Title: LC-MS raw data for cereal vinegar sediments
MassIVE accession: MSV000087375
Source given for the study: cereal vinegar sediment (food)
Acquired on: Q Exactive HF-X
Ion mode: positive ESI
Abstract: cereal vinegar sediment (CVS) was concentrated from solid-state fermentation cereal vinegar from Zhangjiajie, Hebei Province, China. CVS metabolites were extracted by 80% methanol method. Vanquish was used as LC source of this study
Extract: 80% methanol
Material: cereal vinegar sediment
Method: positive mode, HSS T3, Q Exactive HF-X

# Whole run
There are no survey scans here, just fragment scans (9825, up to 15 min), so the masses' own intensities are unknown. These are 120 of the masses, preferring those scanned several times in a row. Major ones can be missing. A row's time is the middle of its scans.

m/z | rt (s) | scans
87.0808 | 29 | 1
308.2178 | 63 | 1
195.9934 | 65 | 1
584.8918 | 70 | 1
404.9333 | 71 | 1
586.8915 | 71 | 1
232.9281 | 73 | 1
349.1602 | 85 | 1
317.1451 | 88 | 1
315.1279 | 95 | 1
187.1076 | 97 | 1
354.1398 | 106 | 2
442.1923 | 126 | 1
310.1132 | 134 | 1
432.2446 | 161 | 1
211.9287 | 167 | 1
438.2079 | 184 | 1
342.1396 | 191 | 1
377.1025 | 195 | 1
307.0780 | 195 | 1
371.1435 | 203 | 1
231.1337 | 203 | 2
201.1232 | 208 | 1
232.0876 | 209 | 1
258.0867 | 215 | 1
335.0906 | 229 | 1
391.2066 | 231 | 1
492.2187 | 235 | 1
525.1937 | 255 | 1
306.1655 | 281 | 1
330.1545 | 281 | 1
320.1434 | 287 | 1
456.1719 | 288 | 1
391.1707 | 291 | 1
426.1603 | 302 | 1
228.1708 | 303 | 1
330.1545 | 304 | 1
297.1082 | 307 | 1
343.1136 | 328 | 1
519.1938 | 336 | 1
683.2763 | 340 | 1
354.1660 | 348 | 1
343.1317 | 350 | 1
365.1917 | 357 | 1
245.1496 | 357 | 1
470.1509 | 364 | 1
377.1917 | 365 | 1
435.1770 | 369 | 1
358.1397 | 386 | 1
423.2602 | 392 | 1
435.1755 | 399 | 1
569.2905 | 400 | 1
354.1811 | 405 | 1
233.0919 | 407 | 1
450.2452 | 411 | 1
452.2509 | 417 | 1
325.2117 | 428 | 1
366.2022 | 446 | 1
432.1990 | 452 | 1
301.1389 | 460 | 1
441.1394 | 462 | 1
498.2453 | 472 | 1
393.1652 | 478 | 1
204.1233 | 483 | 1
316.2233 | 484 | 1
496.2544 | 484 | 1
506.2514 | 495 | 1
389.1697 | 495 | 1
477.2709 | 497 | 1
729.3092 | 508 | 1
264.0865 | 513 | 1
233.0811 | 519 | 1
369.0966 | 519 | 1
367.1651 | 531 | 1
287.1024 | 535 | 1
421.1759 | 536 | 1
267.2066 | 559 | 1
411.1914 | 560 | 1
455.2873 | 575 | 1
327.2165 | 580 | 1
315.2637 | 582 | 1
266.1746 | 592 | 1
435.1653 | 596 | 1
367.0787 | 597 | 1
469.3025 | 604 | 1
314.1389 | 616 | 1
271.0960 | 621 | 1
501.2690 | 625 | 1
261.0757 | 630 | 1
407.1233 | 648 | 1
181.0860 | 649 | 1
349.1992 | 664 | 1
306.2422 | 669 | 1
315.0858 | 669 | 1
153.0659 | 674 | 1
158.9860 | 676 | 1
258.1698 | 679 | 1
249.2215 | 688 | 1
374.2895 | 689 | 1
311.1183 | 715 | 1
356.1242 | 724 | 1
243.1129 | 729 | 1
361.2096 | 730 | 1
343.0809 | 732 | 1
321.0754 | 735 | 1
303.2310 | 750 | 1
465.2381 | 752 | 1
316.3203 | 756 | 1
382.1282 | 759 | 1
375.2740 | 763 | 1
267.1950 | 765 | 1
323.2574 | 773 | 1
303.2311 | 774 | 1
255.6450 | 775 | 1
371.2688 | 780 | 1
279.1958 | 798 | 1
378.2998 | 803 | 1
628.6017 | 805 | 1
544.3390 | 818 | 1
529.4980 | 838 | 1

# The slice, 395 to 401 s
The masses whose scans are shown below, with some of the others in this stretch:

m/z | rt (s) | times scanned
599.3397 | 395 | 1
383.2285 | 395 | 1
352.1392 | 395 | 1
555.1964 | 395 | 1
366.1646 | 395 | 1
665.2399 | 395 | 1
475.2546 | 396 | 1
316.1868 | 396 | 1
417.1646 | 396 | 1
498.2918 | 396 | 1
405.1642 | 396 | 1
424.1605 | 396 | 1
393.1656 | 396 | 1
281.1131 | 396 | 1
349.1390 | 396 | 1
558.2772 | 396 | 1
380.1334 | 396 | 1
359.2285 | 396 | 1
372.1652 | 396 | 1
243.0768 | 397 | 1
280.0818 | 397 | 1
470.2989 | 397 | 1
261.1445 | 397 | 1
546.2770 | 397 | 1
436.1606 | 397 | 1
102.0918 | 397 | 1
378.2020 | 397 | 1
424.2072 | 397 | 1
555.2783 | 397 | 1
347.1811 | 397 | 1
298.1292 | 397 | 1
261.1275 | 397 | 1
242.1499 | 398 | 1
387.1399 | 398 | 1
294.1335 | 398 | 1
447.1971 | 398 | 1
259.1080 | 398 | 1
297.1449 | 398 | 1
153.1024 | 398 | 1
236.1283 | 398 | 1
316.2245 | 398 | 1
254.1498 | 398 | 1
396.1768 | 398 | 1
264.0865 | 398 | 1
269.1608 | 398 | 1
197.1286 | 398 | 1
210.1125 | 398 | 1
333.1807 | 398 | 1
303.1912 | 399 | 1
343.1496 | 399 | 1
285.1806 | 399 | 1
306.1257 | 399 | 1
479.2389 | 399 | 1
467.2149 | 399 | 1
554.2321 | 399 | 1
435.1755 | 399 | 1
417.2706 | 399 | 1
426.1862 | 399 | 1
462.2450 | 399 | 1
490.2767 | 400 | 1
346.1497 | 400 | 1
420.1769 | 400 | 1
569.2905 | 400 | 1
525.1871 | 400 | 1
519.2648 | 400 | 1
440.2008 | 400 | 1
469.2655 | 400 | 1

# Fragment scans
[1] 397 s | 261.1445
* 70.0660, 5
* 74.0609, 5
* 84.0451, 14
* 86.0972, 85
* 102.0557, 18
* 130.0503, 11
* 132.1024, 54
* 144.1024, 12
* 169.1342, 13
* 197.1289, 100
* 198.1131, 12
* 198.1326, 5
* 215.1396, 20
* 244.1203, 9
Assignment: Best ion formula, uncertain: C11H21N2O5+.
Assigned peaks: 70.0660 C4H8N+; 74.0609 C3H8NO+; 84.0451 C4H6NO+; 86.0972 C5H12N+; 102.0557 C4H8NO2+; 130.0503 C5H8NO3+; 132.1024 C6H14NO2+; 144.1024 C7H14NO2+; 169.1342 C9H17N2O+; 197.1289 C10H17N2O2+; 198.1131 C10H16NO3+; 215.1396 C10H19N2O3+

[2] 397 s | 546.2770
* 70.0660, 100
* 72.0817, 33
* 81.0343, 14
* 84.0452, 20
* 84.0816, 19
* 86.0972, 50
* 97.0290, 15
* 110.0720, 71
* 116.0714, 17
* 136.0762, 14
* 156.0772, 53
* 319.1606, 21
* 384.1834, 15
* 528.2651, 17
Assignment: Best ion formula, uncertain: C23H40N5O10+. The call may need more than this one scan.
Assigned peaks: 70.0660 C4H8N+; 72.0817 C4H10N+; 81.0343 C5H5O+; 84.0452 C4H6NO+; 84.0816 C5H10N+; 86.0972 C5H12N+; 97.0290 C5H5O2+; 110.0720 C5H8N3+; 116.0714 C5H10NO2+; 136.0762 C8H10NO+; 156.0772 C6H10N3O2+

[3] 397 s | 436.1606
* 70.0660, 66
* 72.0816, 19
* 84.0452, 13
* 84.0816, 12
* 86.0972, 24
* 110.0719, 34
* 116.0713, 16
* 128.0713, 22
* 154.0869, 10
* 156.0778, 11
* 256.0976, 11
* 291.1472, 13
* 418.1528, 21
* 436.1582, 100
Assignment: Precursor loses H2O to 418.1528, C6H12O6 to 256.0976. Low-mass fragments fit 154.0869 C8H12NO2+, 128.0713 C6H10NO2+, 116.0713 C5H10NO2+, 110.0719 C5H8N3+, 86.0972 C5H12N+, 84.0816 C5H10N+, 84.0452 C4H6NO+, 72.0816 C4H10N+, 70.0660 C4H8N+. Possible markers: 110.0719 (histidine immonium), 86.0972 (leucine or isoleucine immonium), 84.0816 (lysine or pipecolate immonium). Ranked ion formulas (unconfirmed): C22H22N5O5+, score 0.13. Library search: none.

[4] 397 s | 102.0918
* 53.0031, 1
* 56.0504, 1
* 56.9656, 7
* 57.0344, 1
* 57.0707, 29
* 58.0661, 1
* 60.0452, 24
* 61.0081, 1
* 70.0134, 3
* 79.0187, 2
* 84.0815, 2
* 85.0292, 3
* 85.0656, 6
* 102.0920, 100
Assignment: Ion formula C5H12NO+; adduct and structure open.
Assigned peaks: 57.0707 C4H9+; 60.0452 C2H6NO+; 84.0815 C5H10N+; 85.0656 C5H9O+; 102.0920 C5H12NO+ (precursor)

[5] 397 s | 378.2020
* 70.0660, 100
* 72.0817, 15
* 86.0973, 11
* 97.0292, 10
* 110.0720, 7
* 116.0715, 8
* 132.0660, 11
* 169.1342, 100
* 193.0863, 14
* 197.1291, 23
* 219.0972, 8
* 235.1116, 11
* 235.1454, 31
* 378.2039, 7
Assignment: [M+H]+ of C19H27N3O5; a weak lead is Pro-Val-Tyr, CC(C)C(NC(=O)C1CCCN1)C(=O)NC(Cc1ccc(O)cc1)C(=O)O or something close to it.
Chance of each structure for C19H27N3O5 [M+H]+: 37% Pro-Val-Tyr, CC(C)C(NC(=O)C1CCCN1)C(=O)NC(Cc1ccc(O)cc1)C(=O)O; 63% something else
Assigned peaks: 70.0660 C4H8N+; 72.0817 C4H10N+; 86.0973 C5H12N+; 97.0292 C5H5O2+; 110.0720 C5H8N3+; 116.0715 C5H10NO2+; 132.0660 C5H10NO3+; 169.1342 C9H17N2O+; 193.0863 C11H13O3+; 197.1291 C10H17N2O2+; 235.1454 C13H19N2O2+; 378.2039 C19H28N3O5+ (precursor)

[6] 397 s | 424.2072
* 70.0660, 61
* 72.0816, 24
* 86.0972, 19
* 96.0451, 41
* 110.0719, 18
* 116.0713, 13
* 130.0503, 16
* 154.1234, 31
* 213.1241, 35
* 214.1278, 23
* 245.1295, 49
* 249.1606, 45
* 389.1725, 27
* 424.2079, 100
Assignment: Best ion formula, uncertain: C20H30N3O7+. The call may need more than this one scan.
Chance of each structure for C20H29N3O7 [M+H]+: 33% Ile-Glu-Tyr, CCC(C)C(N)C(=O)NC(CCC(=O)O)C(=O)NC(Cc1ccc(O)cc1)C(=O)O; 3% Leu-Glu-Tyr, CC(C)CC(N)C(=O)NC(CCC(=O)O)C(=O)NC(Cc1ccc(O)cc1)C(=O)O; 64% something else
Assigned peaks: 70.0660 C4H8N+; 72.0816 C4H10N+; 86.0972 C5H12N+; 96.0451 C5H6NO+; 110.0719 C5H8N3+; 116.0713 C5H10NO2+; 130.0503 C5H8NO3+; 154.1234 C9H16NO+; 213.1241 C10H17N2O3+; 245.1295 C14H17N2O2+; 249.1606 C14H21N2O2+; 389.1725 C20H25N2O6+; 424.2079 C20H30N3O7+ (precursor)

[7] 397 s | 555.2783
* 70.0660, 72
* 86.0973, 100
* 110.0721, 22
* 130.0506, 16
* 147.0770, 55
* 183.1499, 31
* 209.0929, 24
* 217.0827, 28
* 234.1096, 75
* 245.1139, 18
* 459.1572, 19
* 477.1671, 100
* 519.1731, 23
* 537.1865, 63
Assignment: Low-mass fragments fit 147.0770 C5H11N2O3+, 130.0506 C5H8NO3+, 110.0721 C5H8N3+, 86.0973 C5H12N+, 70.0660 C4H8N+. Possible markers: 110.0721 (histidine immonium), 86.0973 (leucine or isoleucine immonium), 70.0660 (proline immonium). No confident formula. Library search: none.

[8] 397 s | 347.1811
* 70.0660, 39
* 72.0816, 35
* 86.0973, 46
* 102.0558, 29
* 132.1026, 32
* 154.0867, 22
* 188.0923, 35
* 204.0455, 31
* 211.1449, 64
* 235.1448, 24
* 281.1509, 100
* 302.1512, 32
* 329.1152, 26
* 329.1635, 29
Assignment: Best ion formula, uncertain: C15H27N2O7+. This ion alone may not settle the call.
Assigned peaks: 70.0660 C4H8N+; 72.0816 C4H10N+; 86.0973 C5H12N+; 102.0558 C4H8NO2+; 132.1026 C6H14NO2+; 154.0867 C8H12NO2+; 188.0923 C8H14NO4+; 211.1449 C11H19N2O2+; 235.1448 C13H19N2O2+; 281.1509 C14H21N2O4+

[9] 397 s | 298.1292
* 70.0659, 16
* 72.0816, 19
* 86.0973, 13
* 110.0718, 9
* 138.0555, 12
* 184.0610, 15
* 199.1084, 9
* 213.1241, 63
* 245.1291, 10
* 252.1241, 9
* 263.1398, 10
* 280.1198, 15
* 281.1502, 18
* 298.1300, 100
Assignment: Best ion formula, uncertain: C14H20NO6+.

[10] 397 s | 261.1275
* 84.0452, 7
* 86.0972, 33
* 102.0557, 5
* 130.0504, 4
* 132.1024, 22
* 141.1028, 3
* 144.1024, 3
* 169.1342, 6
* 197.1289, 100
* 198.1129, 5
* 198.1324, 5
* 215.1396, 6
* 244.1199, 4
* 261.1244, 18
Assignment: C11H21N2O3S+; most likely C11H20N2O3S as [M+H]+. No structure assigned.
Assigned peaks: 84.0452 C4H6NO+; 86.0972 C5H12N+; 102.0557 C4H8NO2+; 130.0504 C5H8NO3+; 132.1024 C6H14NO2+; 169.1342 C9H17N2O+; 197.1289 C10H17N2O2+; 198.1129 C10H16NO3+; 215.1396 C10H19N2O3+

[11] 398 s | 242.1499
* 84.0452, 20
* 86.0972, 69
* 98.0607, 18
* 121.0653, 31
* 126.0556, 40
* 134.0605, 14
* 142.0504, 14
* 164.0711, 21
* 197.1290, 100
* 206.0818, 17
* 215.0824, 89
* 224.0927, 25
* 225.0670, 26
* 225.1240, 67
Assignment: Ion formula C11H20N3O3+; adduct and structure open. Class: Carboxylic acids and derivatives.
Assigned peaks: 84.0452 C4H6NO+; 86.0972 C5H12N+; 98.0607 C5H8NO+; 121.0653 C8H9O+; 126.0556 C6H8NO2+; 134.0605 C8H8NO+; 142.0504 C6H8NO3+; 164.0711 C9H10NO2+; 197.1290 C10H17N2O2+; 225.1240 C11H17N2O3+

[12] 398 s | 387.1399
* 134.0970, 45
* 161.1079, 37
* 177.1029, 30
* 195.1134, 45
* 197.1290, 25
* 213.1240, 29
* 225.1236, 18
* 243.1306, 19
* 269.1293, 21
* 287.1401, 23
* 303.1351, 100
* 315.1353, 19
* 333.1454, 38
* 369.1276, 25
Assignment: Low-mass fragments fit 161.1079 C10H13N2+, 134.0970 C9H12N+. No confident formula. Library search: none.

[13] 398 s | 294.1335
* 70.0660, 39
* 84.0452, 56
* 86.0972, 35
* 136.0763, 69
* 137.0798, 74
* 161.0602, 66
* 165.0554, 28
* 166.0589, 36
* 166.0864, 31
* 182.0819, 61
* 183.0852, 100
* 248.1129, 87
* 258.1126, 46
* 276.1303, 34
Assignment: C15H20NO5+; most likely C15H19NO5 as [M+H]+. No structure assigned.
Assigned peaks: 70.0660 C4H8N+; 84.0452 C4H6NO+; 86.0972 C5H12N+; 136.0763 C8H10NO+; 161.0602 C10H9O2+; 165.0554 C9H9O3+; 166.0864 C9H12NO2+; 182.0819 C9H12NO3+; 258.1126 C15H16NO3+

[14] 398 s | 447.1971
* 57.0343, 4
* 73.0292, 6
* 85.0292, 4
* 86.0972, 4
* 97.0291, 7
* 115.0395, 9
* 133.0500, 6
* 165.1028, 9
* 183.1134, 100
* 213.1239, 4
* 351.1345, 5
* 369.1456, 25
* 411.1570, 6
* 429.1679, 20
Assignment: Low-mass fragments fit 165.1028 C9H13N2O+, 115.0395 C5H7O3+, 97.0291 C5H5O2+, 73.0292 C3H5O2+. No confident formula. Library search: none.

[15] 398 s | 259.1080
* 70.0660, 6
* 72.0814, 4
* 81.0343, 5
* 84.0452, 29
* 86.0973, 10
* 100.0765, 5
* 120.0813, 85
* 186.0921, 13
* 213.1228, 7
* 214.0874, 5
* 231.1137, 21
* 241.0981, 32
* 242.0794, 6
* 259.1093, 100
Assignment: Ion formula C14H15N2O3+; adduct and structure open. Class: Carboxylic acids and derivatives.
Assigned peaks: 70.0660 C4H8N+; 72.0814 C4H10N+; 81.0343 C5H5O+; 84.0452 C4H6NO+; 100.0765 C5H10NO+; 120.0813 C8H10N+; 186.0921 C12H12NO+; 214.0874 C13H12NO2+; 231.1137 C13H15N2O2+; 241.0981 C14H13N2O2+; 259.1093 C14H15N2O3+ (precursor)

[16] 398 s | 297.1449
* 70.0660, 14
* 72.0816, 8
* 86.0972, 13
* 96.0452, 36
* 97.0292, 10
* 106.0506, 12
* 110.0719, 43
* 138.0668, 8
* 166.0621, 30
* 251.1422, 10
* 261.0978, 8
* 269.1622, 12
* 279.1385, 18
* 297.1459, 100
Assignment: Ion formula C14H21N2O5+; adduct and structure open. A better scan would help confirm this.

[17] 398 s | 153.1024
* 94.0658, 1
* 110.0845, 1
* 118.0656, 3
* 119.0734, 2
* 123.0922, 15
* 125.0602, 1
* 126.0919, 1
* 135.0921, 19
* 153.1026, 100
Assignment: Ion formula C8H13N2O+; adduct and structure open.
Assigned peaks: 118.0656 C8H8N+; 123.0922 C7H11N2+; 135.0921 C8H11N2+; 153.1026 C8H13N2O+ (precursor)

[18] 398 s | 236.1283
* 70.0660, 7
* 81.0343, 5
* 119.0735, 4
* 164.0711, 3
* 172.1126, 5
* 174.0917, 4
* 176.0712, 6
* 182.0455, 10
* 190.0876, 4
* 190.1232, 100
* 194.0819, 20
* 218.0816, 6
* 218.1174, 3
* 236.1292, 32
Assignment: Ion formula C13H18NO3+; adduct and structure open. Class: Carboxylic acids and derivatives.
Assigned peaks: 70.0660 C4H8N+; 81.0343 C5H5O+; 172.1126 C12H14N+; 176.0712 C10H10NO2+; 190.1232 C12H16NO+; 194.0819 C10H12NO3+; 236.1292 C13H18NO3+ (precursor)

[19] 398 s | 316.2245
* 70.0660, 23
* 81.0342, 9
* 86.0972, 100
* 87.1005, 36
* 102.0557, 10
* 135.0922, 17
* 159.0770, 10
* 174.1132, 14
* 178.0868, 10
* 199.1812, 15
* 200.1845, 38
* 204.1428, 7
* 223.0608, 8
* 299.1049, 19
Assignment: Low-mass fragments fit 174.1132 C8H16NO3+, 159.0770 C6H11N2O3+, 102.0557 C4H8NO2+, 86.0972 C5H12N+, 81.0342 C5H5O+, 70.0660 C4H8N+. Possible markers: 86.0972 (leucine or isoleucine immonium), 70.0660 (proline immonium). No confident formula. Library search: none.

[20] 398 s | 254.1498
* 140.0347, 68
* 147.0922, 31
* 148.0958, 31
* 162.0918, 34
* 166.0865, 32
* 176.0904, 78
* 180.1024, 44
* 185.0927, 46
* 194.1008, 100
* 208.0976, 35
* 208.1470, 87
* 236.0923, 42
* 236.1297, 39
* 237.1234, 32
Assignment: Precursor loses NH3 to 237.1234. Low-mass fragments fit 147.0922 C9H11N2+, 140.0347 C6H6NO3+. No confident formula. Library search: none.

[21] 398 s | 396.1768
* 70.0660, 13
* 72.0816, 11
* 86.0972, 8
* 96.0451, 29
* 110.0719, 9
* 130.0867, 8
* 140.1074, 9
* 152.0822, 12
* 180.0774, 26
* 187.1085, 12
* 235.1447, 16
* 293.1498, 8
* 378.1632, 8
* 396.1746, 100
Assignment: Ranked ion formulas (unconfirmed): C18H26N3O7+, score 0.87. Top candidate: [M+H]+ of C18H25N3O7. Assuming C18H26N3O7+: fragment formulas: 293.1498 C15H21N2O4+, 235.1447 C13H19N2O2+, 187.1085 C8H15N2O3+, 180.0774 C8H10N3O2+, 152.0822 C7H10N3O+, 140.1074 C8H14NO+, 130.0867 C6H12NO2+, 110.0719 C5H8N3+, 96.0451 C5H6NO+, 86.0972 C5H12N+, 72.0816 C4H10N+, 70.0660 C4H8N+. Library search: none.

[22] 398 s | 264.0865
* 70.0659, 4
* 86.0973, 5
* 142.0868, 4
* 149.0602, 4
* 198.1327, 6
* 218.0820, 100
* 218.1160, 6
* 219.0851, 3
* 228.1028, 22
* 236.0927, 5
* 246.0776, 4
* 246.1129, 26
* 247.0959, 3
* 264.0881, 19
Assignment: Best ion formula, uncertain: C13H14NO5+.
Assigned peaks: 70.0659 C4H8N+; 218.0820 C12H12NO3+; 236.0927 C12H14NO4+; 264.0881 C13H14NO5+ (precursor)

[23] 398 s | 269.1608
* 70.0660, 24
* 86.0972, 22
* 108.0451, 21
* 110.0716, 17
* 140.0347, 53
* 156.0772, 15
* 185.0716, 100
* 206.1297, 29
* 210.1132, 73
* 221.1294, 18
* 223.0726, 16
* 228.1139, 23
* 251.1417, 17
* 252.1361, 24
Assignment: Precursor loses NH3 to 252.1361. Low-mass fragments fit 156.0772 C6H10N3O2+, 140.0347 C6H6NO3+, 110.0716 C5H8N3+, 108.0451 C6H6NO+, 86.0972 C5H12N+, 70.0660 C4H8N+. Possible markers: 110.0716 (histidine immonium), 86.0972 (leucine or isoleucine immonium), 70.0660 (proline immonium). No confident formula. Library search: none.

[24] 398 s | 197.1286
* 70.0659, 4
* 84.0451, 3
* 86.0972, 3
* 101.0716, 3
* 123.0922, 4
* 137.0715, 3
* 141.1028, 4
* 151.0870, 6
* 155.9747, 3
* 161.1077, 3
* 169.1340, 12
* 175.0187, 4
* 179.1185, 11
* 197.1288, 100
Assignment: Ion formula C10H17N2O2+; adduct and structure open.
Assigned peaks: 70.0659 C4H8N+; 84.0451 C4H6NO+; 86.0972 C5H12N+; 101.0716 C4H9N2O+; 123.0922 C7H11N2+; 137.0715 C7H9N2O+; 141.1028 C7H13N2O+; 151.0870 C8H11N2O+; 161.1077 C10H13N2+; 169.1340 C9H17N2O+; 179.1185 C10H15N2O+; 197.1288 C10H17N2O2+ (precursor)

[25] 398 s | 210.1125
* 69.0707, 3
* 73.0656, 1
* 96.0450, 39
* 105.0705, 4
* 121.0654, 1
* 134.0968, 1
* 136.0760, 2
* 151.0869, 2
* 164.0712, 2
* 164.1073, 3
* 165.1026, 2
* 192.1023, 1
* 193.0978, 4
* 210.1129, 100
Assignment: Best ion formula, uncertain: C11H16NO3+.
Assigned peaks: 69.0707 C5H9+; 96.0450 C5H6NO+; 105.0705 C8H9+; 136.0760 C8H10NO+; 164.0712 C9H10NO2+; 164.1073 C10H14NO+; 210.1129 C11H16NO3+ (precursor)

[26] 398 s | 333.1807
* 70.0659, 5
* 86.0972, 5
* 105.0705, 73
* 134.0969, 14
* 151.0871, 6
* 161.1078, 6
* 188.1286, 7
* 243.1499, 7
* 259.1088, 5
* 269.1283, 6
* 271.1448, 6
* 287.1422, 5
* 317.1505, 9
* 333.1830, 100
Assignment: Best ion formula, uncertain: C18H25N2O4+.
Assigned peaks: 70.0659 C4H8N+; 86.0972 C5H12N+; 105.0705 C8H9+; 134.0969 C9H12N+; 151.0871 C8H11N2O+; 161.1078 C10H13N2+; 188.1286 C9H18NO3+; 243.1499 C15H19N2O+; 259.1088 C14H15N2O3+; 271.1448 C16H19N2O2+; 317.1505 C17H21N2O4+; 333.1830 C18H25N2O4+ (precursor)

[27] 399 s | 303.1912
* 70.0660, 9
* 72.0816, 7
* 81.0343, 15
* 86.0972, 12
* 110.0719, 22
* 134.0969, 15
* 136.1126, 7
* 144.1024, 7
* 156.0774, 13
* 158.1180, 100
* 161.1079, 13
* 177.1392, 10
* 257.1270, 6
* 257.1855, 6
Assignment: C14H27N2O5+; most likely C14H26N2O5 as [M+H]+. No structure assigned. Class: Carboxylic acids and derivatives.
Assigned peaks: 70.0660 C4H8N+; 72.0816 C4H10N+; 81.0343 C5H5O+; 86.0972 C5H12N+; 134.0969 C9H12N+; 136.1126 C9H14N+; 144.1024 C7H14NO2+; 158.1180 C8H16NO2+; 161.1079 C10H13N2+; 177.1392 C11H17N2+

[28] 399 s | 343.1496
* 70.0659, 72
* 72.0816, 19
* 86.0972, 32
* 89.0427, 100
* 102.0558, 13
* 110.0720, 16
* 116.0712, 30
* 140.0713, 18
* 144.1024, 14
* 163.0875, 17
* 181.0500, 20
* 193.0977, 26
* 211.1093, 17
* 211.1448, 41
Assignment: Ion formula C15H23N2O7+; adduct and structure open. This ion alone may not settle the call.
Assigned peaks: 70.0659 C4H8N+; 72.0816 C4H10N+; 86.0972 C5H12N+; 102.0558 C4H8NO2+; 116.0712 C5H10NO2+; 140.0713 C7H10NO2+; 144.1024 C7H14NO2+; 163.0875 C9H11N2O+; 181.0500 C9H9O4+; 193.0977 C10H13N2O2+; 211.1093 C10H15N2O3+; 211.1448 C11H19N2O2+

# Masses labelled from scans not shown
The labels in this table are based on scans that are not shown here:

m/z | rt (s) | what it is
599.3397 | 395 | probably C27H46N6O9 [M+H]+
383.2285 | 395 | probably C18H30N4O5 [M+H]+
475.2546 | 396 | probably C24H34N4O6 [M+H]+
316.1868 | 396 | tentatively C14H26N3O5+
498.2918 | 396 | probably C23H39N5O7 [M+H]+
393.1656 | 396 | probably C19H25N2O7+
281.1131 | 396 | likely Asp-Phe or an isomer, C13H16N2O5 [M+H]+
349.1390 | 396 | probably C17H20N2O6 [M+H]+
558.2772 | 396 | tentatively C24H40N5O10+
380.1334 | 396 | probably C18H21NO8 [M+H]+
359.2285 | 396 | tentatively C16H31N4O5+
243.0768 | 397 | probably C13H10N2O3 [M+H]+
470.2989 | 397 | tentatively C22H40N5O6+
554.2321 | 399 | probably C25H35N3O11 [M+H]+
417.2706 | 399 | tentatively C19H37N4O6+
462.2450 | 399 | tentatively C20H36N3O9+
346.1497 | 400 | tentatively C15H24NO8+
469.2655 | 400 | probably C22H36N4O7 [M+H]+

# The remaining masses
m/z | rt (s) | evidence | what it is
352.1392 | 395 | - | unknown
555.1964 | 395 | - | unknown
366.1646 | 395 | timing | probably [M+NH4]+ of the molecule that gives 349.1390 (C17H20N2O6)
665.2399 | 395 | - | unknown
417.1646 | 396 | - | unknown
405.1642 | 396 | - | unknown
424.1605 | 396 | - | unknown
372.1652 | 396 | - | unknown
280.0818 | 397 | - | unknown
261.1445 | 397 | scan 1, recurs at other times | tentatively C11H21N2O5+ (perhaps background, or a peak's tail)
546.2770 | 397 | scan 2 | tentatively C23H40N5O10+
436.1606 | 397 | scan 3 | unknown
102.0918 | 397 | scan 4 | C5H12NO+
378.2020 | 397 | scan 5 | tentatively Pro-Val-Tyr or an isomer, C19H27N3O5 [M+H]+
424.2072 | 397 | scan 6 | tentatively C20H30N3O7+
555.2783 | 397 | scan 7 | unknown
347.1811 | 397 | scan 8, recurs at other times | tentatively C15H27N2O7+ (perhaps background, or a peak's tail)
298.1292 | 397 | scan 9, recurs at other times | tentatively C14H20NO6+ (perhaps background, or a peak's tail)
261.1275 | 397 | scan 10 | probably C11H20N2O3S [M+H]+
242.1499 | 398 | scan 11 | C11H20N3O3+
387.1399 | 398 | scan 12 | unknown
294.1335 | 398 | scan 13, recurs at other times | probably C15H19NO5 [M+H]+ (perhaps background, or a peak's tail)
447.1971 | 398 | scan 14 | unknown
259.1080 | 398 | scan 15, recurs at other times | C14H15N2O3+ (perhaps background, or a peak's tail)
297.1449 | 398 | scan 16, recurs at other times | probably C14H21N2O5+ (perhaps background, or a peak's tail)
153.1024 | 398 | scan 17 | C8H13N2O+
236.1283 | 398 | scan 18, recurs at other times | C13H18NO3+ (perhaps background, or a peak's tail)
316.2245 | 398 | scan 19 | unknown
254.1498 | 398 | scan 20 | unknown
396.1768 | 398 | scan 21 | unknown
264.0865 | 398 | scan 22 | tentatively C13H14NO5+
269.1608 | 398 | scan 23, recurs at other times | unknown (perhaps background, or a peak's tail)
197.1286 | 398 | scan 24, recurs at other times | C10H17N2O2+ (perhaps background, or a peak's tail)
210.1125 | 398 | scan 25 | tentatively C11H16NO3+
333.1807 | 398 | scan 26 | tentatively C18H25N2O4+
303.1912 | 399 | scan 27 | probably C14H26N2O5 [M+H]+
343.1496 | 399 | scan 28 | probably C15H23N2O7+
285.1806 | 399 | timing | probably [M+H-H2O]+ of the molecule that gives 303.1912 (C14H26N2O5)
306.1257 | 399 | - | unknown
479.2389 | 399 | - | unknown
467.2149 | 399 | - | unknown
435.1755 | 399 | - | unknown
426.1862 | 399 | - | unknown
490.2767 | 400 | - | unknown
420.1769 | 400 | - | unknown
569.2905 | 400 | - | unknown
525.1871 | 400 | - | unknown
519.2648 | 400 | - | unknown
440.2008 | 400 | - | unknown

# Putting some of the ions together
- At 396 s, 2 masses probably come from one molecule, C17H20N2O6: 349.1390 [M+H]+ and 366.1646 [M+NH4]+.
- At 399 s, 2 masses probably come from one molecule, C14H26N2O5: 303.1912 [M+H]+ and 285.1806 [M+H-H2O]+.